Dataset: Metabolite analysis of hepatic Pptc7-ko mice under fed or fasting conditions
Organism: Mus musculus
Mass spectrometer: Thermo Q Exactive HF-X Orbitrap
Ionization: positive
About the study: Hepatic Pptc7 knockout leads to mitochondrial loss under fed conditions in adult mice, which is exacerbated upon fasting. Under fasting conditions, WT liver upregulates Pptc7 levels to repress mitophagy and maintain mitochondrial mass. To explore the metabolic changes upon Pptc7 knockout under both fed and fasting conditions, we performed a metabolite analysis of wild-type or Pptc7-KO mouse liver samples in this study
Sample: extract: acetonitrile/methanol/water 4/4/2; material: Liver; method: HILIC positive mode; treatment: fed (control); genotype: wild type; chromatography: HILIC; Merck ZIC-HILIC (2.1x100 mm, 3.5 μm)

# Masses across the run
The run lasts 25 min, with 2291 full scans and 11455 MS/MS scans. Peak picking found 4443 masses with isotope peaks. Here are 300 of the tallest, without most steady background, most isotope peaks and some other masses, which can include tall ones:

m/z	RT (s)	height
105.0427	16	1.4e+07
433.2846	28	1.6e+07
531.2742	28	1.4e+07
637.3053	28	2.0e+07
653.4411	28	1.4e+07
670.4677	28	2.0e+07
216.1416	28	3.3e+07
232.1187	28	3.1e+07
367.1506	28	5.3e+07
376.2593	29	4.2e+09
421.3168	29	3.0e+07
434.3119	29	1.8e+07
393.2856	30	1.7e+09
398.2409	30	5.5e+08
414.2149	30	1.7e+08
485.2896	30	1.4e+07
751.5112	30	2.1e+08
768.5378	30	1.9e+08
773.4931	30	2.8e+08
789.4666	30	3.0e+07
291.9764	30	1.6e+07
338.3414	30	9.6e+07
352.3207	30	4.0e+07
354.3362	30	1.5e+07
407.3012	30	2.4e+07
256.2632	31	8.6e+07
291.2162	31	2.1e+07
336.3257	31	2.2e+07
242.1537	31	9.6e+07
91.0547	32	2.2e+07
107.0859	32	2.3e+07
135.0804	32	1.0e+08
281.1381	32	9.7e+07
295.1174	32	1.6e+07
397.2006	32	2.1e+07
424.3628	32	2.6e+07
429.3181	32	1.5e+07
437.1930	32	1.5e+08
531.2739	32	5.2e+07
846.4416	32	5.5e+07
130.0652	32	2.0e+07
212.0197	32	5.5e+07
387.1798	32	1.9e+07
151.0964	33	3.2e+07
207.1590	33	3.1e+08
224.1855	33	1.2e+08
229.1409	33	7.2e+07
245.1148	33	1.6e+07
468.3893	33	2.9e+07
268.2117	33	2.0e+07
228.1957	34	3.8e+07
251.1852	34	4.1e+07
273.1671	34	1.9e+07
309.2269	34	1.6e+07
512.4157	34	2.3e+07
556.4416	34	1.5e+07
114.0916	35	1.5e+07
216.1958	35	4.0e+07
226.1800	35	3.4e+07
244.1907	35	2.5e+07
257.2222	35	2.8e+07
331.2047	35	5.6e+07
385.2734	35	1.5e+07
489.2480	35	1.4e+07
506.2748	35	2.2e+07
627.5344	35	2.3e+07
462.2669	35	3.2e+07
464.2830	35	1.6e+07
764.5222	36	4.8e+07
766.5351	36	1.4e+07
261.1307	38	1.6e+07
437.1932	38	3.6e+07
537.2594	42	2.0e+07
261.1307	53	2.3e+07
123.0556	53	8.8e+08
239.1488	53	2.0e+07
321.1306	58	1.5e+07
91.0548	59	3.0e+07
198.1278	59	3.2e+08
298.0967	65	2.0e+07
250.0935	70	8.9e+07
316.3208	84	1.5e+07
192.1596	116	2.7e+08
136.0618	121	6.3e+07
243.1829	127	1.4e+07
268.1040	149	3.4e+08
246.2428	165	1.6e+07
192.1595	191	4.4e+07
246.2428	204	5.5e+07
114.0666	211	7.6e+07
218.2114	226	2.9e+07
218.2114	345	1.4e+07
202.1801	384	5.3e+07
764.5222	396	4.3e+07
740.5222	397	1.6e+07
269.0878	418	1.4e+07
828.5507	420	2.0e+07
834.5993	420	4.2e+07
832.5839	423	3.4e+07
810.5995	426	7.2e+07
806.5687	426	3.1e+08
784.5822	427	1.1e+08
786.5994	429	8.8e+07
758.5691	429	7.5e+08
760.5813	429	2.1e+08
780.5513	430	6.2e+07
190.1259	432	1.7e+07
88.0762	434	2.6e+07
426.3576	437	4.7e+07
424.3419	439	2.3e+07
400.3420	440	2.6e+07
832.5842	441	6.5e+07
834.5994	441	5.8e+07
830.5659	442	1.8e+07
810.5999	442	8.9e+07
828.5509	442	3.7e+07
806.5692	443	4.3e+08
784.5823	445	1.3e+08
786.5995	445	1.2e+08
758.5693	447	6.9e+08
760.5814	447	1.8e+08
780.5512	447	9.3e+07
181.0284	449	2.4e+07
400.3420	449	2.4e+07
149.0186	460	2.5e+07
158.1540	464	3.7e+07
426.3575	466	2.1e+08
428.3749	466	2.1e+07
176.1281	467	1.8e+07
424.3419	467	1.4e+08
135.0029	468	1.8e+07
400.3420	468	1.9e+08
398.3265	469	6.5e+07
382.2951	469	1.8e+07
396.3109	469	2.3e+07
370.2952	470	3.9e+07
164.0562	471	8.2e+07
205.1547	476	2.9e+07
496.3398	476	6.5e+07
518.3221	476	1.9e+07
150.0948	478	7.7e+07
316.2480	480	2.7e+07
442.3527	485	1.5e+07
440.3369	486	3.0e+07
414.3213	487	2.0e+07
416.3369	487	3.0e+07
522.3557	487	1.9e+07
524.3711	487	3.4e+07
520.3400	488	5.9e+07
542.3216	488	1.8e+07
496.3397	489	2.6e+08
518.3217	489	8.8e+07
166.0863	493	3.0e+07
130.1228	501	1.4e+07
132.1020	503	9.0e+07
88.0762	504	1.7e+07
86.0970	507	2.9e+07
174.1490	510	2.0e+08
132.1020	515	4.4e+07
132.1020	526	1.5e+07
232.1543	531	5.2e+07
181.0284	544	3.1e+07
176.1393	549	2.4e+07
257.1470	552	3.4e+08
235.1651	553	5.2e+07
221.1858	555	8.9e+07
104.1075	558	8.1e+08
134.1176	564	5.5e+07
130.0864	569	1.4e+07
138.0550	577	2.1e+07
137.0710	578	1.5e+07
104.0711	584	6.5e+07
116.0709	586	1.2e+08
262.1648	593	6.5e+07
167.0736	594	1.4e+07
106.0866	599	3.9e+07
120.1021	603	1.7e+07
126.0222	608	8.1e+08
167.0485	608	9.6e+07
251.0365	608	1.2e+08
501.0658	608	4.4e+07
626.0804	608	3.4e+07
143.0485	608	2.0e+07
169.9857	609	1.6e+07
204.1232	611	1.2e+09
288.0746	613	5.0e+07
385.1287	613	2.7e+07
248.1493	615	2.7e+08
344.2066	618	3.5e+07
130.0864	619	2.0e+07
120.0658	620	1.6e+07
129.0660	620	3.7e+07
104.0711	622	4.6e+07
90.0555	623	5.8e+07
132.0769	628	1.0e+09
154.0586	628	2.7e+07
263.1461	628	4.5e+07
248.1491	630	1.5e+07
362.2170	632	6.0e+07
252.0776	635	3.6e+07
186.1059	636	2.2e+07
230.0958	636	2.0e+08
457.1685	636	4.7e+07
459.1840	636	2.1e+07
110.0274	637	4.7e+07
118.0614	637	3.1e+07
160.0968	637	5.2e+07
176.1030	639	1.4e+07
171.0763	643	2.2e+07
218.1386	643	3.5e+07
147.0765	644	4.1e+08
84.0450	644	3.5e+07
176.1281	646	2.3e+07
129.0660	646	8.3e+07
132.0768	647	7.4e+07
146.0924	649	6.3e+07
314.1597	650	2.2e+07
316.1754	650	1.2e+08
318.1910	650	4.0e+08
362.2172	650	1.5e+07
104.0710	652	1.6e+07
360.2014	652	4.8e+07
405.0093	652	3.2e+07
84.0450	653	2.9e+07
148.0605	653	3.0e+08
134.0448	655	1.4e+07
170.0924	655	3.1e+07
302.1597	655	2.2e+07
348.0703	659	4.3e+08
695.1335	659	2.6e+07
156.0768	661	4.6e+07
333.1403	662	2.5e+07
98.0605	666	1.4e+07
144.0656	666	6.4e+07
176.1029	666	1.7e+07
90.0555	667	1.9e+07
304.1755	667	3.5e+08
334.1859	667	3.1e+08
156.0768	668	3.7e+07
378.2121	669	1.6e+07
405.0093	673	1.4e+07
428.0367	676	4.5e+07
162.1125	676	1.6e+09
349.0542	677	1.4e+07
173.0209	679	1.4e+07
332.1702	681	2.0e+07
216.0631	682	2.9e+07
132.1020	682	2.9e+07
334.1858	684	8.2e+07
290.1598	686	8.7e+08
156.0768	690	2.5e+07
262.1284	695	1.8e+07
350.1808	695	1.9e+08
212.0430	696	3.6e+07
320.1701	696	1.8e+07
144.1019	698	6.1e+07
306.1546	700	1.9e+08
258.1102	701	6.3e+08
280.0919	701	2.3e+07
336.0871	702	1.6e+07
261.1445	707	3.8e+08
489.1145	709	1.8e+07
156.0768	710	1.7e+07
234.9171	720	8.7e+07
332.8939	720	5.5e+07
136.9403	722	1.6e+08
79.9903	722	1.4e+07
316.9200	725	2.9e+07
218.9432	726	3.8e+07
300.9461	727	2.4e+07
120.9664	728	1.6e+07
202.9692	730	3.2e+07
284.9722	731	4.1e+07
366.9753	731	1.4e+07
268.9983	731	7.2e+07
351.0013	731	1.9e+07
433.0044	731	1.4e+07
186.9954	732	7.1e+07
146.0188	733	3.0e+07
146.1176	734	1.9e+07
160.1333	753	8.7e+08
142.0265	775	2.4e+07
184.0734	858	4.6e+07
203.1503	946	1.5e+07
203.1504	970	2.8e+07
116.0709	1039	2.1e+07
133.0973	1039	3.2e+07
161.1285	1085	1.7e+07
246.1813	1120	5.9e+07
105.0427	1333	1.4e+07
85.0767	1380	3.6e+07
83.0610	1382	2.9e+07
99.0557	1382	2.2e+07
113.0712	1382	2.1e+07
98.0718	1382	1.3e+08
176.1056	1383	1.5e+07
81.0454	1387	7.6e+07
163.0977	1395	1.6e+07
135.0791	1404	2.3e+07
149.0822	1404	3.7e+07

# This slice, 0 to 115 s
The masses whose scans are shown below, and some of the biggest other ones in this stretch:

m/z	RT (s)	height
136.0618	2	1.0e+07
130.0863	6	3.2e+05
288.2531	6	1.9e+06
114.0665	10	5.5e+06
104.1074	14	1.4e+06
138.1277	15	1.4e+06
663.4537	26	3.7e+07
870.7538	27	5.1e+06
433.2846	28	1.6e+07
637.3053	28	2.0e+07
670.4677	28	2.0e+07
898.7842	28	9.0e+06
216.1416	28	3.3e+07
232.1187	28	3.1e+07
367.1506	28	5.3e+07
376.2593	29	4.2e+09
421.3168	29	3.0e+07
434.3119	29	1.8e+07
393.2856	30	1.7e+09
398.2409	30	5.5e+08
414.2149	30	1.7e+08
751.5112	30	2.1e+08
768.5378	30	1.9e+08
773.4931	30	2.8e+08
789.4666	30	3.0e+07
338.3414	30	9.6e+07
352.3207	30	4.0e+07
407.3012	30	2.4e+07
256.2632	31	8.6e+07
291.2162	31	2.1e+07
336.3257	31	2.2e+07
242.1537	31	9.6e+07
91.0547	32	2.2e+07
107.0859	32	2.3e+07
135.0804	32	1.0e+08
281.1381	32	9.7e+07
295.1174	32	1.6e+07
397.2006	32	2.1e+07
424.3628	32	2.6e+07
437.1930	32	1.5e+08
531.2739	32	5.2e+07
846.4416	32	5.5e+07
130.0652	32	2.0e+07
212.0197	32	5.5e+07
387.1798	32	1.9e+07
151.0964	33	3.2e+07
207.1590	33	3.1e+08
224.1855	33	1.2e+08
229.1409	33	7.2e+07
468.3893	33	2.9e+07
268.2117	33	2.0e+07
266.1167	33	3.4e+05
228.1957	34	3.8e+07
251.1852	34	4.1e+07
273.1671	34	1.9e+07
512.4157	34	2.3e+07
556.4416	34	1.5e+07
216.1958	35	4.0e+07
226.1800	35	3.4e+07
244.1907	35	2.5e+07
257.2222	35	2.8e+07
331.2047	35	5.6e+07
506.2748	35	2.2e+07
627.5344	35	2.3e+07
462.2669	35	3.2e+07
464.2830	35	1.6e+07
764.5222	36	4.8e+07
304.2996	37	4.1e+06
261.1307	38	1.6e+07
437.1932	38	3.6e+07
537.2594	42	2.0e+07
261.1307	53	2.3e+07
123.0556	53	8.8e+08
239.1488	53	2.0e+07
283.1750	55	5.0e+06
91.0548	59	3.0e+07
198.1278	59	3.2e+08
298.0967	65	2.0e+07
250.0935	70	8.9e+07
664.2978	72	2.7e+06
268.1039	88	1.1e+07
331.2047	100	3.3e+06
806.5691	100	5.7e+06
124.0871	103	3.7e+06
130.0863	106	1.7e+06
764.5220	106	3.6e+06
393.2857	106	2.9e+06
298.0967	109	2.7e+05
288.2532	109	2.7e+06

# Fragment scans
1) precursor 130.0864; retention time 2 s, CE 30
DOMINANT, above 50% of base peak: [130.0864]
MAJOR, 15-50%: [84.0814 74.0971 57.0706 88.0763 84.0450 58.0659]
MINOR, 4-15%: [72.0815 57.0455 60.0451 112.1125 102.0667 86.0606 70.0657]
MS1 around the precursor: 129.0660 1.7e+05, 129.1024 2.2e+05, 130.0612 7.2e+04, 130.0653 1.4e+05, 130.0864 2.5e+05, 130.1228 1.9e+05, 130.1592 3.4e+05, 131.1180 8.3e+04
C6H12NO2+; most likely C6H11NO2 as [M+H]+. No structure assigned. (p = 0.90).
Fragment ions:
130.0864 = C6H12NO2+ (precursor)
88.0763 = C4H10NO+ loss of C2H2O
86.0606 = C4H8NO+ loss of C2H4O
84.0814 = C5H10N+ loss of CH2O2
84.0450 = C4H6NO+ loss of C2H6O
74.0971 = C4H12N+ loss of C2O2
72.0815 = C4H10N+ loss of C2H2O2
70.0657 = C4H8N+ loss of C2H4O2
60.0451 = C2H6NO+ loss of C4H6O
58.0659 = C3H8N+ loss of C3H4O2
57.0706 = C4H9+ loss of C2H3NO2
Structure candidates for C6H11NO2 [M+H]+, most likely first:
6% N-(2-methylpropyl)-2-oxoacetamide, CC(C)CNC(=O)C=O
5% Pipecolic acid, O=C(O)C1CCCCN1
89% none of these

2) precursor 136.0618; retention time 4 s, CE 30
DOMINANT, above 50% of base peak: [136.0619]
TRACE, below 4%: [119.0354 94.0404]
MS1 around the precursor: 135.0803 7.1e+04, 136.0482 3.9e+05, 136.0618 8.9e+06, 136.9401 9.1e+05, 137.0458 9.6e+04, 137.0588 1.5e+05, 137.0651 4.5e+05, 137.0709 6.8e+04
Composition C5H6N5+; not identified further. (p = 1.00).
Fragment ions:
136.0619 = C5H6N5+ (precursor)
119.0354 = C5H3N4+ loss of NH3
94.0404 = C4H4N3+ loss of CH2N2

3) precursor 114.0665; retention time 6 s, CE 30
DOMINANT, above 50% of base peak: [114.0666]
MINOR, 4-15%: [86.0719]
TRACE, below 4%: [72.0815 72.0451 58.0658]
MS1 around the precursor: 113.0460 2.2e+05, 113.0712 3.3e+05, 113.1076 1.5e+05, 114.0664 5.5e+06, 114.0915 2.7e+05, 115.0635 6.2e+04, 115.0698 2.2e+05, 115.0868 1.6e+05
C4H8N3O+; most likely C4H7N3O as [M+H]+. No structure assigned. (p = 0.90).
Fragment ions:
114.0666 = C4H8N3O+ (precursor)
86.0719 = C3H8N3+ loss of CO
72.0451 = C3H6NO+ loss of CH2N2
58.0658 = C3H8N+ loss of CN2O
Structure candidates for C4H7N3O [M+H]+, most likely first:
16% Creatinine, Cn1cc(O)nc1N
84% none of these

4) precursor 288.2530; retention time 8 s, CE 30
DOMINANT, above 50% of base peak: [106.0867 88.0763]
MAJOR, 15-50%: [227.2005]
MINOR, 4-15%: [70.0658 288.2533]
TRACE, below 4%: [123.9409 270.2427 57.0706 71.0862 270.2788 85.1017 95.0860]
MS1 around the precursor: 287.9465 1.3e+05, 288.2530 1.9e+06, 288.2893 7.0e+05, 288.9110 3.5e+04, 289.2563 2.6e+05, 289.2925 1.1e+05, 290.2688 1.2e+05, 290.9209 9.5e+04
Lauryl diethanolamide, C16H33NO3, [M+H]+, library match (level 2). SMILES C(CCCCCCC)CCCC(=O)N(CCO)CCO Chain, branch and double-bond positions are not determined.
Fragment ions:
288.2533 = C16H34NO3+ (precursor)
270.2427 = C16H32NO2+ loss of H2O
227.2005 = C14H27O2+ loss of C2H7NO
106.0867 = C4H12NO2+
95.0860 = C7H11+
88.0763 = C4H10NO+
85.1017 = C6H13+
71.0862 = C5H11+
70.0658 = C4H8N+

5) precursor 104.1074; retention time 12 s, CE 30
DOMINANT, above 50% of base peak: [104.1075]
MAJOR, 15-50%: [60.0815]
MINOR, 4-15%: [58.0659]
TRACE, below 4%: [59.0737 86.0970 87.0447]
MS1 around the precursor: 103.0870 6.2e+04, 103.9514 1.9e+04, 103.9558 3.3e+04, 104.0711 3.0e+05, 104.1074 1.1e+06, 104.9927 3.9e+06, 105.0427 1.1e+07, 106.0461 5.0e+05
[M]+ of C5H14NO: Choline, C[N+](C)(C)CCO. (p = 0.93). Class: Organonitrogen compounds.
Fragment ions:
104.1075 = C5H14NO+ (precursor)
60.0815 = C3H10N+ protonated trimethylamine
58.0659 = C3H8N+ dimethyliminium
Structure candidates for C5H14NO [M]+, most likely first:
93% Choline, C[N+](C)(C)CCO
7% none of these

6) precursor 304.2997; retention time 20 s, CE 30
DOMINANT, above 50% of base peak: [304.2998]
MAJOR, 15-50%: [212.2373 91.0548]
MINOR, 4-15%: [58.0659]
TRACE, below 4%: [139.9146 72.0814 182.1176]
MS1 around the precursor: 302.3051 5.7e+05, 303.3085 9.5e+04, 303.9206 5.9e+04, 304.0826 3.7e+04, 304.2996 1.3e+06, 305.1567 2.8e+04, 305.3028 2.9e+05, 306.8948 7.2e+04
Composition C21H38N+; not identified further. (p = 1.00).
Fragment ions:
304.2998 = C21H38N+ (precursor)
212.2373 = C14H30N+ loss of C7H8
91.0548 = C7H7+
58.0659 = C3H8N+

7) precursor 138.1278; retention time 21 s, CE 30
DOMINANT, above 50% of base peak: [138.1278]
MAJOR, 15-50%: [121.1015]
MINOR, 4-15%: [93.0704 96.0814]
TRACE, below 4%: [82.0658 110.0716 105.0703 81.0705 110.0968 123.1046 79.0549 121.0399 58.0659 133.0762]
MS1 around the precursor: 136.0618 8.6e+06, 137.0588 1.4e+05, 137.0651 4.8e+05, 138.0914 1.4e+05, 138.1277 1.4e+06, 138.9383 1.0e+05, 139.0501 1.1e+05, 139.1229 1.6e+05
Composition C9H16N+; not identified further. (p = 1.00).
Fragment ions:
138.1278 = C9H16N+ (precursor)
121.1015 = C9H13+ loss of NH3
96.0814 = C6H10N+ loss of C3H6
93.0704 = C7H9+ loss of C2H7N
82.0658 = C5H8N+ loss of C4H8

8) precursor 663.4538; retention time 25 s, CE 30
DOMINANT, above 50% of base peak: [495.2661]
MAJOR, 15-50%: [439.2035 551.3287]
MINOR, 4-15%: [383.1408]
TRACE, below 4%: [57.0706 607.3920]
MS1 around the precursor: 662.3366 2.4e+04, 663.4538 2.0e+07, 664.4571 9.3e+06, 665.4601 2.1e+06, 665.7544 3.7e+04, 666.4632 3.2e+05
Putatively Tris(2,4-di-tert-butylphenyl)phosphate (C42H63O4P, [M+H]+): CC(C)(C)c1ccc(OP(=O)(Oc2ccc(C(C)(C)C)cc2C(C)(C)C)Oc2ccc(C(C)(C)C)cc2C(C)(C)C)c(C(C)(C)C)c1.
Fragment ions:
607.3920 = C38H56O4P+ loss of C4H8
551.3287 = C34H48O4P+
495.2661 = C30H40O4P+
439.2035 = C26H32O4P+
383.1408 = C22H24O4P+

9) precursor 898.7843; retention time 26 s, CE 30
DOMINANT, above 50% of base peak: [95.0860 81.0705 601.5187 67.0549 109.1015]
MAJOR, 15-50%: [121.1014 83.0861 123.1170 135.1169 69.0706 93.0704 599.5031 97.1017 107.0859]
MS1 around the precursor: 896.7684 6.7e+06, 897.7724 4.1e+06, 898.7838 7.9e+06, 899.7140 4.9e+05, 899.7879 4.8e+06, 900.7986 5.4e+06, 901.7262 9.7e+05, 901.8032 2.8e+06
triacylglycerol; TG 54:5; C57H100O6; [M+NH4]+. Only the total of carbons and double bonds is known.
Fragment ions:
601.5187 = C39H69O4+
599.5031 = C39H67O4+
135.1169 = C10H15+
123.1170 = C9H15+
121.1014 = C9H13+
109.1015 = C8H13+
107.0859 = C8H11+
97.1017 = C7H13+
95.0860 = C7H11+
93.0704 = C7H9+
83.0861 = C6H11+
81.0705 = C6H9+
69.0706 = C5H9+
67.0549 = C5H7+

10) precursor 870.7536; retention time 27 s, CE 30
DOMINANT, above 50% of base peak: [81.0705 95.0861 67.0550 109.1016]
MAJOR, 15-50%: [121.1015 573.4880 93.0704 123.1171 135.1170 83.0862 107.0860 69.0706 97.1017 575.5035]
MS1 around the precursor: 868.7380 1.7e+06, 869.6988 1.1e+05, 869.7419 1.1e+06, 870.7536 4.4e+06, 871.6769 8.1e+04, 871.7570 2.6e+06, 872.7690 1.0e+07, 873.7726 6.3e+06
Lipid: TG 52:5 (C55H96O6, [M+NH4]+).
Fragment ions:
575.5035 = C37H67O4+
573.4880 = C37H65O4+
135.1170 = C10H15+
123.1171 = C9H15+
121.1015 = C9H13+
109.1016 = C8H13+
107.0860 = C8H11+
97.1017 = C7H13+
95.0861 = C7H11+
93.0704 = C7H9+
83.0862 = C6H11+
81.0705 = C6H9+
69.0706 = C5H9+
67.0550 = C5H7+

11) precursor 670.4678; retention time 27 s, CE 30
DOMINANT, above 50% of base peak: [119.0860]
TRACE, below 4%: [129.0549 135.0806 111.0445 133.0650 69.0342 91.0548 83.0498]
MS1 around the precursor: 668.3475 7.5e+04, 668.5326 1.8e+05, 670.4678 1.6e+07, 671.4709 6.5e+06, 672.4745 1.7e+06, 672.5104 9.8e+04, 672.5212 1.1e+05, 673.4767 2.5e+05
Best ion formula, uncertain: C40H64NO7+. (p = 0.77).
Fragment ions:
119.0860 = C9H11+

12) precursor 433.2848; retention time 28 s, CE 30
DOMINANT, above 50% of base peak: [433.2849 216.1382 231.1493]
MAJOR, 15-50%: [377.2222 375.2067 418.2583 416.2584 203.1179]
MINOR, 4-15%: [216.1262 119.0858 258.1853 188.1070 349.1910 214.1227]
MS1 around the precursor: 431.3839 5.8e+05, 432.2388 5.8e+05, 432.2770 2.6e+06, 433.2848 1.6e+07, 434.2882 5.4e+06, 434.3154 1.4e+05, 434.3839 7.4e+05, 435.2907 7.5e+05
[M+H]+ of C28H36N2O2, probably CCOc1ccc2c(c1)C(C)=CC(C)(C)N2c1cc(OCC)cc2c1NC(C)(C)C=C2C. (p = 0.75). Class: Quinolines and derivatives.
Fragment ions:
433.2849 = C28H37N2O2+ (precursor)
416.2584 = C28H34NO2+ loss of NH3
377.2222 = C24H29N2O2+ loss of C4H8
375.2067 = C24H27N2O2+ loss of C4H10
349.1910 = C22H25N2O2+ loss of C6H12
258.1853 = C17H24NO+
231.1493 = C14H19N2O+
216.1382 = C14H18NO+
216.1262 = C13H16N2O+•
214.1227 = C14H16NO+
203.1179 = C12H15N2O+
188.1070 = C12H14NO+
119.0858 = C9H11+
Structure candidates for C28H36N2O2 [M+H]+, most likely first:
75% CCOc1ccc2c(c1)C(C)=CC(C)(C)N2c1cc(OCC)cc2c1NC(C)(C)C=C2C
4% CCOc1ccc2c(c1)C(C)=CC(C)(C)N2c1c(OCC)ccc2c1C(C)=CC(C)(C)N2
21% none of these

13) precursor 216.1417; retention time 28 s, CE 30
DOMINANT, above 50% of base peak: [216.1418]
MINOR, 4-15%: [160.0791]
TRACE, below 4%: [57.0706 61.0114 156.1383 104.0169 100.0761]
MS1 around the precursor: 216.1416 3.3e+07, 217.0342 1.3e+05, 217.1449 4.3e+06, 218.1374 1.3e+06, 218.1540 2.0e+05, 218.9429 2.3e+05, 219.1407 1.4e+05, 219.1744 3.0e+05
Composition C11H22NOS+; not identified further. (p = 0.99).
Fragment ions:
216.1418 = C11H22NOS+ (precursor)
160.0791 = C7H14NOS+ loss of C4H8
156.1383 = C9H18NO+ loss of C2H4S
104.0169 = C3H6NOS+
100.0761 = C5H10NO+
61.0114 = C2H5S+
57.0706 = C4H9+

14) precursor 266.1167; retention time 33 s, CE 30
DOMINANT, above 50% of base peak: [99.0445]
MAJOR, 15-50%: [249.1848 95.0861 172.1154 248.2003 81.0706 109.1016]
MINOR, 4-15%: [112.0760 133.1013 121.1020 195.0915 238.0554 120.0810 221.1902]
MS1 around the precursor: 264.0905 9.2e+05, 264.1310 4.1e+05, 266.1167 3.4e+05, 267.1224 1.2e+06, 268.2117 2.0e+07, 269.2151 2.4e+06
Small ions: 133.1013 C10H13+, 120.0810 C8H10N+, 112.0760 C6H10NO+, 109.1016 C8H13+, 99.0445 C5H7O2+, 95.0861 C7H11+.

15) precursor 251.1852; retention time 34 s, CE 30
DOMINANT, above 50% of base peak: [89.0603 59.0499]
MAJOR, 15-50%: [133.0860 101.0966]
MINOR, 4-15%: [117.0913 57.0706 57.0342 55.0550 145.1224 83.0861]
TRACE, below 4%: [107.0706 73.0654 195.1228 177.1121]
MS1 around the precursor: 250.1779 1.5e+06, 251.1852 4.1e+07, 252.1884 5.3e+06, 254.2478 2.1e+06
[M+H]+ of C12H26O5, probably Tetraethyleneglycol monobutyl ether, CCCCOCCOCCOCCOCCO. (p = 0.77). Class: Organooxygen compounds.
Fragment ions:
145.1224 = C8H17O2+
133.0860 = C6H13O3+
117.0913 = C6H13O2+
101.0966 = C6H13O+
89.0603 = C4H9O2+
83.0861 = C6H11+
59.0499 = C3H7O+
57.0706 = C4H9+
57.0342 = C3H5O+
55.0550 = C4H7+
Structure candidates for C12H26O5 [M+H]+, most likely first:
77% Tetraethyleneglycol monobutyl ether, CCCCOCCOCCOCCOCCO
23% none of these

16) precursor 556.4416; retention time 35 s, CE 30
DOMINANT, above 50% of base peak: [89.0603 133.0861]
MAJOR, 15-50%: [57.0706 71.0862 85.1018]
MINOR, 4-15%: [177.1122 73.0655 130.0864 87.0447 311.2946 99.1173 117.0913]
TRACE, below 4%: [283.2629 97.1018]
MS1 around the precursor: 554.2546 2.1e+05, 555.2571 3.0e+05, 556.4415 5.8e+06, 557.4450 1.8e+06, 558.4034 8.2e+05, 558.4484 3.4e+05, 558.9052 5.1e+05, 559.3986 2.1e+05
Likely Octaethylene glycol monododecyl ether, CCCCCCCCCCCCOCCOCCOCCOCCOCCOCCOCCOCCO or a close isomer (C28H58O9, [M+NH4]+). (p = 0.74).
Fragment ions:
177.1122 = C8H17O4+
133.0861 = C6H13O3+
117.0913 = C6H13O2+
99.1173 = C7H15+
89.0603 = C4H9O2+
87.0447 = C4H7O2+
85.1018 = C6H13+
73.0655 = C4H9O+
71.0862 = C5H11+
57.0706 = C4H9+

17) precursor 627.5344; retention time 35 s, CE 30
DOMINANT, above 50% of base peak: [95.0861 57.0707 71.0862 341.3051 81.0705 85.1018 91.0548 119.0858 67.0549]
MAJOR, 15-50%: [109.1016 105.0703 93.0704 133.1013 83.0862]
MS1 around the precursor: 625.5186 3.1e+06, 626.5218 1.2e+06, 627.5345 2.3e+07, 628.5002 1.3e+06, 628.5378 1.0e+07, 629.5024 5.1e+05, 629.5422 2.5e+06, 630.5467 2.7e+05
Best ion formula, uncertain: C41H71O4+. (p = 0.51).
Fragment ions:
341.3051 = C21H41O3+
133.1013 = C10H13+
119.0858 = C9H11+
109.1016 = C8H13+
105.0703 = C8H9+
95.0861 = C7H11+
93.0704 = C7H9+
91.0548 = C7H7+
85.1018 = C6H13+
83.0862 = C6H11+
81.0705 = C6H9+
71.0862 = C5H11+
67.0549 = C5H7+
57.0707 = C4H9+

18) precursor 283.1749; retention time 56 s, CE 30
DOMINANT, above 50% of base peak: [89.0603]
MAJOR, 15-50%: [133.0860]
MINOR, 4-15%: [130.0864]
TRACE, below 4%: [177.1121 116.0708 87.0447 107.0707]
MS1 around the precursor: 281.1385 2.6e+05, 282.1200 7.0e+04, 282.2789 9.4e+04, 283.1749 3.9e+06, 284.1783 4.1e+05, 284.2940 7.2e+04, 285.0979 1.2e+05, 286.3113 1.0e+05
[M+H]+ of C12H26O7, probably Hexaethylene glycol, OCCOCCOCCOCCOCCOCCO. (p = 0.83). Class: Organooxygen compounds.
Fragment ions:
133.0860 = C6H13O3+
89.0603 = C4H9O2+
Structure candidates for C12H26O7 [M+H]+, most likely first:
83% Hexaethylene glycol, OCCOCCOCCOCCOCCOCCO
17% none of these

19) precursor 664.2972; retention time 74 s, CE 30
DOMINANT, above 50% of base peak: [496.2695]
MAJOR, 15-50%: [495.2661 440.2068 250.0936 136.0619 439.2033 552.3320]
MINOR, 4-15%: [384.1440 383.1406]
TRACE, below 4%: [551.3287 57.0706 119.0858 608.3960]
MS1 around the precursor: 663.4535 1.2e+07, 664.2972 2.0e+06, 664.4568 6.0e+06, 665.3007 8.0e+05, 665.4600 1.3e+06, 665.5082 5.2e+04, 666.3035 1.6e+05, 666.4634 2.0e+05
Small ions: 136.0619 C5H6N5+. Tentative formulas, best first: C34H42N5O9+, score 0.12. The spectrum may be mixed.

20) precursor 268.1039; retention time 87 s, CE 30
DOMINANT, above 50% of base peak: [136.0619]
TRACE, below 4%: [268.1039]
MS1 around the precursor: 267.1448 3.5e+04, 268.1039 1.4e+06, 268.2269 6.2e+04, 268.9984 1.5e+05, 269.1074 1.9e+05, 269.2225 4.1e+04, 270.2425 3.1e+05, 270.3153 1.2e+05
Composition C10H14N5O4+; not identified further. A better scan would help confirm this. (p = 0.96).
Fragment ions:
268.1039 = C10H14N5O4+ (precursor)
136.0619 = C5H6N5+
Structure candidates for C10H13N5O4 [M+H]+, most likely first:
11% 2-(hydroxymethyl)-5-(2-imino-1H-purin-9-yl)oxolane-3,4-diol, N=c1nc2c(c[nH]1)ncn2C1OC(CO)C(O)C1O
8% Adenosine, Nc1ncnc2c1ncn2C1OC(CO)C(O)C1O
5% Nc1nncc2c1ncn2C1OC(CO)C(O)C1O
76% none of these

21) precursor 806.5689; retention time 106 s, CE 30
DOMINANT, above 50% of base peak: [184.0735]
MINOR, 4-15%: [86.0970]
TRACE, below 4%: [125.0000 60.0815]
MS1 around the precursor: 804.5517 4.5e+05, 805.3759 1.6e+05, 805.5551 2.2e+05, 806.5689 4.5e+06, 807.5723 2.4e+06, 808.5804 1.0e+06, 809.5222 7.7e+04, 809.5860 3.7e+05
Lipid PC 38:6 (C46H80NO8P, [M+H]+); chains and positions are not fixed. (p = 0.97).
Fragment ions:
184.0735 = C5H15NO4P+
86.0970 = C5H12N+

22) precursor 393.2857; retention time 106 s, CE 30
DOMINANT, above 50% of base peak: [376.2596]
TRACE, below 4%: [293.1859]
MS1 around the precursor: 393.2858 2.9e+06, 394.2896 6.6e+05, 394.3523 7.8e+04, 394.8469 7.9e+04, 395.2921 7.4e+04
Best ion formula, uncertain: C21H37N4O3+. (p = 0.63).
Fragment ions:
376.2596 = C21H34N3O3+ loss of NH3
Structure candidates for C21H33N3O3 [M+NH4]+, most likely first:
45% CC(C)(C)C(=O)Nc1cc(NC(=O)C(C)(C)C)cc(NC(=O)C(C)(C)C)c1
55% none of these

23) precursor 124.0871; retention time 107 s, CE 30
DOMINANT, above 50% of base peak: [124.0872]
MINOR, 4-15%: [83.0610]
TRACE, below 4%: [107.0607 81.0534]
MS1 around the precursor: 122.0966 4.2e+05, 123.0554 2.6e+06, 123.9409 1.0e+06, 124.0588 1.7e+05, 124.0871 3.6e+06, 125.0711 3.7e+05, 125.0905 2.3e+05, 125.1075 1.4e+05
Composition C6H10N3+; not identified further. (p = 1.00).
Fragment ions:
124.0872 = C6H10N3+ (precursor)
107.0607 = C6H7N2+ loss of NH3
83.0610 = C4H7N2+ loss of C2H3N

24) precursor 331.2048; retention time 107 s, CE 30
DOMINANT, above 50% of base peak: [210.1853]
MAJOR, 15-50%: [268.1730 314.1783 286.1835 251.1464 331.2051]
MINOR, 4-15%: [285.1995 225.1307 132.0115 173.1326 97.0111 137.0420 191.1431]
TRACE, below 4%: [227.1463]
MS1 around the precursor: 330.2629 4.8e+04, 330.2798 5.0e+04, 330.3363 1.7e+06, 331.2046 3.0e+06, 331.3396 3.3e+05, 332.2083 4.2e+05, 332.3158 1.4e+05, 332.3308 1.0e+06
Composition C16H31N2O3S+; not identified further. (p = 0.96). Class: Carboxylic acids and derivatives.
Fragment ions:
331.2051 = C16H31N2O3S+ (precursor)
314.1783 = C16H28NO3S+ loss of NH3
286.1835 = C15H28NO2S+ loss of CH3NO
285.1995 = C15H29N2OS+ loss of CH2O2
268.1730 = C15H26NOS+ loss of CH5NO2
251.1464 = C15H23OS+
225.1307 = C13H21OS+
210.1853 = C13H24NO+
191.1431 = C13H19O+
173.1326 = C13H17+
137.0420 = C8H9S+
132.0115 = C4H6NO2S+
97.0111 = C5H5S+

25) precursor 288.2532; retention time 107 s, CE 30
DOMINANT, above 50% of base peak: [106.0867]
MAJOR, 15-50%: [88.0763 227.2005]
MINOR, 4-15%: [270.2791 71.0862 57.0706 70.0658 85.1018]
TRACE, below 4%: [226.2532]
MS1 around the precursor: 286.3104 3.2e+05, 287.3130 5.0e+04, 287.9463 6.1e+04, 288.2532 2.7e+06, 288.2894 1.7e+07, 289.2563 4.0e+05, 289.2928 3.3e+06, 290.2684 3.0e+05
Neutral formula C16H33NO3 ([M+H]+); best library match Lauryl diethanolamide, SMILES CCCCCCCCCCCC(=O)N(CCO)CCO. The spectrum does not place double bonds or branches. Class: Lipids and lipid-like molecules / Fatty Acyls.
Fragment ions:
227.2005 = C14H27O2+ loss of C2H7NO
106.0867 = C4H12NO2+
88.0763 = C4H10NO+
85.1018 = C6H13+
71.0862 = C5H11+
70.0658 = C4H8N+
57.0706 = C4H9+

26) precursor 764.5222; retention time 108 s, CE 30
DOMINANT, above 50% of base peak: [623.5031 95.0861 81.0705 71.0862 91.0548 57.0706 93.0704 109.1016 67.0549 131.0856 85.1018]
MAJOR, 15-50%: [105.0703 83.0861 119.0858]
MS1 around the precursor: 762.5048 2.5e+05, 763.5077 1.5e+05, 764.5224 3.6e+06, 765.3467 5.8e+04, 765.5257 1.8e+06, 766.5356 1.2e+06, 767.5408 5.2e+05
Level 3: PE 38:6 | C43H74NO8P | [M+H]+. Sum composition; the individual chains are not resolved.
Fragment ions:
131.0856 = C10H11+
119.0858 = C9H11+
109.1016 = C8H13+
105.0703 = C8H9+
95.0861 = C7H11+
93.0704 = C7H9+
91.0548 = C7H7+
85.1018 = C6H13+
83.0861 = C6H11+
81.0705 = C6H9+
71.0862 = C5H11+
67.0549 = C5H7+
57.0706 = C4H9+

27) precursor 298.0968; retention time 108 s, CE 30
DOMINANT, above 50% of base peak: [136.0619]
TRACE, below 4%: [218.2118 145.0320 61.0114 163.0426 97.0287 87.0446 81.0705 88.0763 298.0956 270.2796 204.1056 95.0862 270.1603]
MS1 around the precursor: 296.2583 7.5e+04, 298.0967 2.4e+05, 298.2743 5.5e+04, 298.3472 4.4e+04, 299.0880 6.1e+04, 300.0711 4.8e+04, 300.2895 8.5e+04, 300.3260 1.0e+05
Putatively 5'-methylthioadenosine (C11H15N5O3S, [M+H]+): CSCC1OC(n2cnc3c(N)ncnc32)C(O)C1O.
Fragment ions:
298.0956 = C11H16N5O3S+ (precursor)
163.0426 = C6H11O3S+
145.0320 = C6H9O2S+
136.0619 = C5H6N5+ protonated adenine
97.0287 = C5H5O2+
61.0114 = C2H5S+

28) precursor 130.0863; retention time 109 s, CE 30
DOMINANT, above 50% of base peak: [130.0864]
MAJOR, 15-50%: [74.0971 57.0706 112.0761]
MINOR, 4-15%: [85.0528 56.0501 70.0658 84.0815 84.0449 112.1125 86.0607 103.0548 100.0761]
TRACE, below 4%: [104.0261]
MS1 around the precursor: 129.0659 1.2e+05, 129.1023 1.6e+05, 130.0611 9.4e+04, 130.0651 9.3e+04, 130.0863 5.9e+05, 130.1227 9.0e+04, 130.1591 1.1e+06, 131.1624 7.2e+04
Composition C6H12NO2+; not identified further. (p = 0.99).
Fragment ions:
130.0864 = C6H12NO2+ (precursor)
112.0761 = C6H10NO+ loss of H2O
100.0761 = C5H10NO+ loss of CH2O
86.0607 = C4H8NO+ loss of C2H4O
84.0815 = C5H10N+ loss of CH2O2
84.0449 = C4H6NO+ loss of C2H6O
74.0971 = C4H12N+ loss of C2O2
70.0658 = C4H8N+ loss of C2H4O2
57.0706 = C4H9+ loss of C2H3NO2
56.0501 = C3H6N+ loss of C3H6O2

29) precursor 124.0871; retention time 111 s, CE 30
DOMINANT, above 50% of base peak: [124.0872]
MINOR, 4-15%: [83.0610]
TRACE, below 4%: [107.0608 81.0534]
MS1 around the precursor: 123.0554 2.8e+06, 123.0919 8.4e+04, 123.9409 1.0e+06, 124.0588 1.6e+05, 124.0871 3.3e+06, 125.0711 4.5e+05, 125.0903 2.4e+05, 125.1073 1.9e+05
Composition C6H10N3+; not identified further. (p = 1.00).
Fragment ions:
124.0872 = C6H10N3+ (precursor)
107.0608 = C6H7N2+ loss of NH3
83.0610 = C4H7N2+ loss of C2H3N

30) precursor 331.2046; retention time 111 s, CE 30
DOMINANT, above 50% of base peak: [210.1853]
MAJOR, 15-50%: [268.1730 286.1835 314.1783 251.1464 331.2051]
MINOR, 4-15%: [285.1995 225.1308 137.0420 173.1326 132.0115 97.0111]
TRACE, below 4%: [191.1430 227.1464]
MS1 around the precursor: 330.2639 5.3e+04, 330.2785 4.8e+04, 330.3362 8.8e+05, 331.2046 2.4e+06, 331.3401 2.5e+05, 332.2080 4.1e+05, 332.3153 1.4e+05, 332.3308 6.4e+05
Composition C16H31N2O3S+; not identified further. (p = 0.96). Class: Carboxylic acids and derivatives.
Fragment ions:
331.2051 = C16H31N2O3S+ (precursor)
314.1783 = C16H28NO3S+ loss of NH3
286.1835 = C15H28NO2S+ loss of CH3NO
285.1995 = C15H29N2OS+ loss of CH2O2
268.1730 = C15H26NOS+ loss of CH5NO2
251.1464 = C15H23OS+
225.1308 = C13H21OS+
210.1853 = C13H24NO+
173.1326 = C13H17+
137.0420 = C8H9S+
132.0115 = C4H6NO2S+
97.0111 = C5H5S+

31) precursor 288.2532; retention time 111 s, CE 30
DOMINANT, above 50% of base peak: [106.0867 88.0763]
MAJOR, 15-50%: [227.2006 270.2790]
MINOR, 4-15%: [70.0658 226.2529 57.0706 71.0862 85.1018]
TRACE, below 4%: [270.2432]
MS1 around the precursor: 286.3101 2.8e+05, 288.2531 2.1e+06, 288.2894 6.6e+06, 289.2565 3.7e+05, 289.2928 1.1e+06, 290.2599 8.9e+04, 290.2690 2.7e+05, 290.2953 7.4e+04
Level 2: Lauryl diethanolamide | C16H33NO3 | [M+H]+ | CCCCCCCCCCCC(=O)N(CCO)CCO Chain isomers are possible.
Fragment ions:
270.2432 = C16H32NO2+ loss of H2O
227.2006 = C14H27O2+ loss of C2H7NO
106.0867 = C4H12NO2+
88.0763 = C4H10NO+
85.1018 = C6H13+
71.0862 = C5H11+
70.0658 = C4H8N+
57.0706 = C4H9+

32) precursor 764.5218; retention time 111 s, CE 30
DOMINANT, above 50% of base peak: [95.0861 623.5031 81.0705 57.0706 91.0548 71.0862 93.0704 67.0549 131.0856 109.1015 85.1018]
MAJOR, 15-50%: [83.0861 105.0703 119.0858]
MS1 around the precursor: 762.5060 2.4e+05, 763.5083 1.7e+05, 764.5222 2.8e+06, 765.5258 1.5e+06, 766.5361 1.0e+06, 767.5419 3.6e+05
Level 3: PE 38:6 | C43H74NO8P | [M+H]+.
Fragment ions:
131.0856 = C10H11+
119.0858 = C9H11+
109.1015 = C8H13+
105.0703 = C8H9+
95.0861 = C7H11+
93.0704 = C7H9+
91.0548 = C7H7+
85.1018 = C6H13+
83.0861 = C6H11+
81.0705 = C6H9+
71.0862 = C5H11+
67.0549 = C5H7+
57.0706 = C4H9+

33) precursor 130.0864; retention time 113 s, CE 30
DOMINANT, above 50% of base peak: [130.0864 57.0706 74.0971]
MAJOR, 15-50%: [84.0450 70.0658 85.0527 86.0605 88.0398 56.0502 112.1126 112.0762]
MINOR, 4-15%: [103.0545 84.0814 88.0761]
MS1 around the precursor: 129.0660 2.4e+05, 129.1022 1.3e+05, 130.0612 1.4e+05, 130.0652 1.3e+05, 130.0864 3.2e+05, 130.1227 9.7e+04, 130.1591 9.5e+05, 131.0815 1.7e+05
Composition C6H12NO2+; not identified further. (p = 0.99).
Fragment ions:
130.0864 = C6H12NO2+ (precursor)
112.0762 = C6H10NO+ loss of H2O
88.0761 = C4H10NO+ loss of C2H2O
88.0398 = C3H6NO2+ loss of C3H6
86.0605 = C4H8NO+ loss of C2H4O
84.0814 = C5H10N+ loss of CH2O2
84.0450 = C4H6NO+ loss of C2H6O
74.0971 = C4H12N+ loss of C2O2
70.0658 = C4H8N+ loss of C2H4O2
57.0706 = C4H9+ loss of C2H3NO2
56.0502 = C3H6N+ loss of C3H6O2

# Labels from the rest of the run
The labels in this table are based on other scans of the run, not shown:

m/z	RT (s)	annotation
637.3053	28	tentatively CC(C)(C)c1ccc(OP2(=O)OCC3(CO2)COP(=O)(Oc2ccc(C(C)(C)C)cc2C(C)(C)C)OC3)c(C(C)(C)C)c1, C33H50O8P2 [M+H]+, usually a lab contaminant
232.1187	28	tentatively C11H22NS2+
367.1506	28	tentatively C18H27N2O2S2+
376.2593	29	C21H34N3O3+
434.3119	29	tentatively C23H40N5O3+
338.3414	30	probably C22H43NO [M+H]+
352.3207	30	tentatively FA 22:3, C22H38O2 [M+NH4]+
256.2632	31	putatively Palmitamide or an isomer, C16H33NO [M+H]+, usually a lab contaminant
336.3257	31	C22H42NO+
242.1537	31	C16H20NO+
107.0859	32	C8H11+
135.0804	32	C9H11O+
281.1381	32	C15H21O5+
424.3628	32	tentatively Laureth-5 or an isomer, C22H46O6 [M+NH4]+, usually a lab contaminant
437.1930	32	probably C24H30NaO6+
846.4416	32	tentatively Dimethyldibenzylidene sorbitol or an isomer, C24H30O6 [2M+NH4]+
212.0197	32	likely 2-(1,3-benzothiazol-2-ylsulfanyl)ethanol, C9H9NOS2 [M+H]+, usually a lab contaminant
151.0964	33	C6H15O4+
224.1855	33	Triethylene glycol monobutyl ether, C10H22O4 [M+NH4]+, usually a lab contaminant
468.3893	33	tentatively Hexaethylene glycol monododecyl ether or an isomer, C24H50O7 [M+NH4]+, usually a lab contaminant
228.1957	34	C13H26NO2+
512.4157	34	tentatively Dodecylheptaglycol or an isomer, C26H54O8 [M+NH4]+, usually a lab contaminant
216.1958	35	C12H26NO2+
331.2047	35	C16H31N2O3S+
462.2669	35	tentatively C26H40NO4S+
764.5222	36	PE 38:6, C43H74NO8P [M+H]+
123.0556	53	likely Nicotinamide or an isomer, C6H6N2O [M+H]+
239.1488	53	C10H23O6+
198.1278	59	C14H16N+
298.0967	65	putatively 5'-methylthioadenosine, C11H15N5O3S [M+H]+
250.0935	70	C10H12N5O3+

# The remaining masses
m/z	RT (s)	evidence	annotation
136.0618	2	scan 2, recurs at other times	C5H6N5+ (perhaps background, or a peak's tail)
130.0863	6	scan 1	probably C6H11NO2 [M+H]+
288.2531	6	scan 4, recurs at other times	putatively Lauryl diethanolamide or an isomer, C16H33NO3 [M+H]+, usually a lab contaminant (perhaps background, or a peak's tail)
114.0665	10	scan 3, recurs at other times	probably C4H7N3O [M+H]+ (perhaps background, or a peak's tail)
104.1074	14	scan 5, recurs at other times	Choline, C5H14NO [M]+ (perhaps background, or a peak's tail)
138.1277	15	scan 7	C9H16N+
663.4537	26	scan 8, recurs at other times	putatively Tris(2,4-di-tert-butylphenyl)phosphate, C42H63O4P [M+H]+, usually a lab contaminant (perhaps background, or a peak's tail)
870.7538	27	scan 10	TG 52:5, C55H96O6 [M+NH4]+
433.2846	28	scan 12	likely CCOc1ccc2c(c1)C(C)=CC(C)(C)N2c1cc(OCC)cc2c1NC(C)(C)C=C2C, C28H36N2O2 [M+H]+, usually a lab contaminant
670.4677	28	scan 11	tentatively C40H64NO7+
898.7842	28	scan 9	TG 54:5, C57H100O6 [M+NH4]+
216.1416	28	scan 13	C11H22NOS+
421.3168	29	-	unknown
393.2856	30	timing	probably [M+NH4]+ of the molecule that gives 376.2593 (C21H33N3O3)
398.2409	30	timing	probably [M+Na]+ of the molecule that gives 376.2593 (C21H33N3O3)
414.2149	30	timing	probably [M+K]+ of the molecule that gives 376.2593 (C21H33N3O3)
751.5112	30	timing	probably [2M+H]+ of the molecule that gives 376.2593 (C21H33N3O3)
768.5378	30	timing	probably [2M+NH4]+ of the molecule that gives 376.2593 (C21H33N3O3)
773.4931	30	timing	probably [2M+Na]+ of the molecule that gives 376.2593 (C21H33N3O3)
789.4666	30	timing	probably [2M+K]+ of the molecule that gives 376.2593 (C21H33N3O3)
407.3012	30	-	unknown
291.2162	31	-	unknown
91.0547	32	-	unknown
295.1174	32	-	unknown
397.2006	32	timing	probably [M+H-H2O]+ of the molecule that gives 846.4416 (tentatively Dimethyldibenzylidene sorbitol or an isomer)
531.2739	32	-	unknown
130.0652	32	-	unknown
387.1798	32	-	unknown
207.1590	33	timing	probably [M+H]+ of the molecule that gives 224.1855 (Triethylene glycol monobutyl ether), usually a lab contaminant
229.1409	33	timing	probably [M+Na]+ of the molecule that gives 224.1855 (Triethylene glycol monobutyl ether), usually a lab contaminant
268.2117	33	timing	probably [M+NH4]+ of the molecule that gives 251.1852 (likely Tetraethyleneglycol monobutyl ether), usually a lab contaminant
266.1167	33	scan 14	unknown
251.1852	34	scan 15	likely Tetraethyleneglycol monobutyl ether, C12H26O5 [M+H]+, usually a lab contaminant
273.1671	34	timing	probably [M+Na]+ of the molecule that gives 251.1852 (likely Tetraethyleneglycol monobutyl ether), usually a lab contaminant
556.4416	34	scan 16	likely Octaethylene glycol monododecyl ether or an isomer, C28H58O9 [M+NH4]+, usually a lab contaminant
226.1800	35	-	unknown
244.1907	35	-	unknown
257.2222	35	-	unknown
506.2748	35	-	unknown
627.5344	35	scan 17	tentatively C41H71O4+
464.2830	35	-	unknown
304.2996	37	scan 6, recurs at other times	C21H38N+ (perhaps background, or a peak's tail)
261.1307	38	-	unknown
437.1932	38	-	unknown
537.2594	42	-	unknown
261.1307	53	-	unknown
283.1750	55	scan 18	likely Hexaethylene glycol, C12H26O7 [M+H]+, usually a lab contaminant
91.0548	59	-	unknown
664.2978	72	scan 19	unknown
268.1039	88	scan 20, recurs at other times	probably C10H14N5O4+ (perhaps background, or a peak's tail)
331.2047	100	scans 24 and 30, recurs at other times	C16H31N2O3S+ (perhaps background, or a peak's tail)
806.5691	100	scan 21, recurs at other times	PC 38:6, C46H80NO8P [M+H]+ (perhaps background, or a peak's tail)
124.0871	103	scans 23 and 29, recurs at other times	C6H10N3+ (perhaps background, or a peak's tail)
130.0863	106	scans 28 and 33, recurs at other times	C6H12NO2+ (perhaps background, or a peak's tail)
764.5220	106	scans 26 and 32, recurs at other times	PE 38:6, C43H74NO8P [M+H]+ (perhaps background, or a peak's tail)
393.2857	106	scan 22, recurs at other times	tentatively C21H37N4O3+ (perhaps background, or a peak's tail)
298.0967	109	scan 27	putatively 5'-methylthioadenosine, C11H15N5O3S [M+H]+
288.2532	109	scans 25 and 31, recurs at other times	putatively Lauryl diethanolamide or an isomer, C16H33NO3 [M+H]+, usually a lab contaminant (perhaps background, or a peak's tail)

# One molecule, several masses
- At 29 s, 8 masses probably come from one molecule, C21H33N3O3: 376.2593 [M+H]+, 398.2409 [M+Na]+, 393.2856 [M+NH4]+, 414.2149 [M+K]+, 751.5112 [2M+H]+, 773.4931 [2M+Na]+, 768.5378 [2M+NH4]+ and 789.4666 [2M+K]+.
- At 32 s, 2 masses probably come from one molecule, tentatively Dimethyldibenzylidene sorbitol or an isomer (C24H30O6): 846.4416 [2M+NH4]+ and 397.2006 [M+H-H2O]+.
- At 33 s, 3 masses probably come from one molecule, Triethylene glycol monobutyl ether (C10H22O4), usually a lab contaminant: 224.1855 [M+NH4]+, 207.1590 [M+H]+ and 229.1409 [M+Na]+.
- At 34 s, 3 masses probably come from one molecule, likely Tetraethyleneglycol monobutyl ether (C12H26O5), usually a lab contaminant: 251.1852 [M+H]+, 273.1671 [M+Na]+ and 268.2117 [M+NH4]+.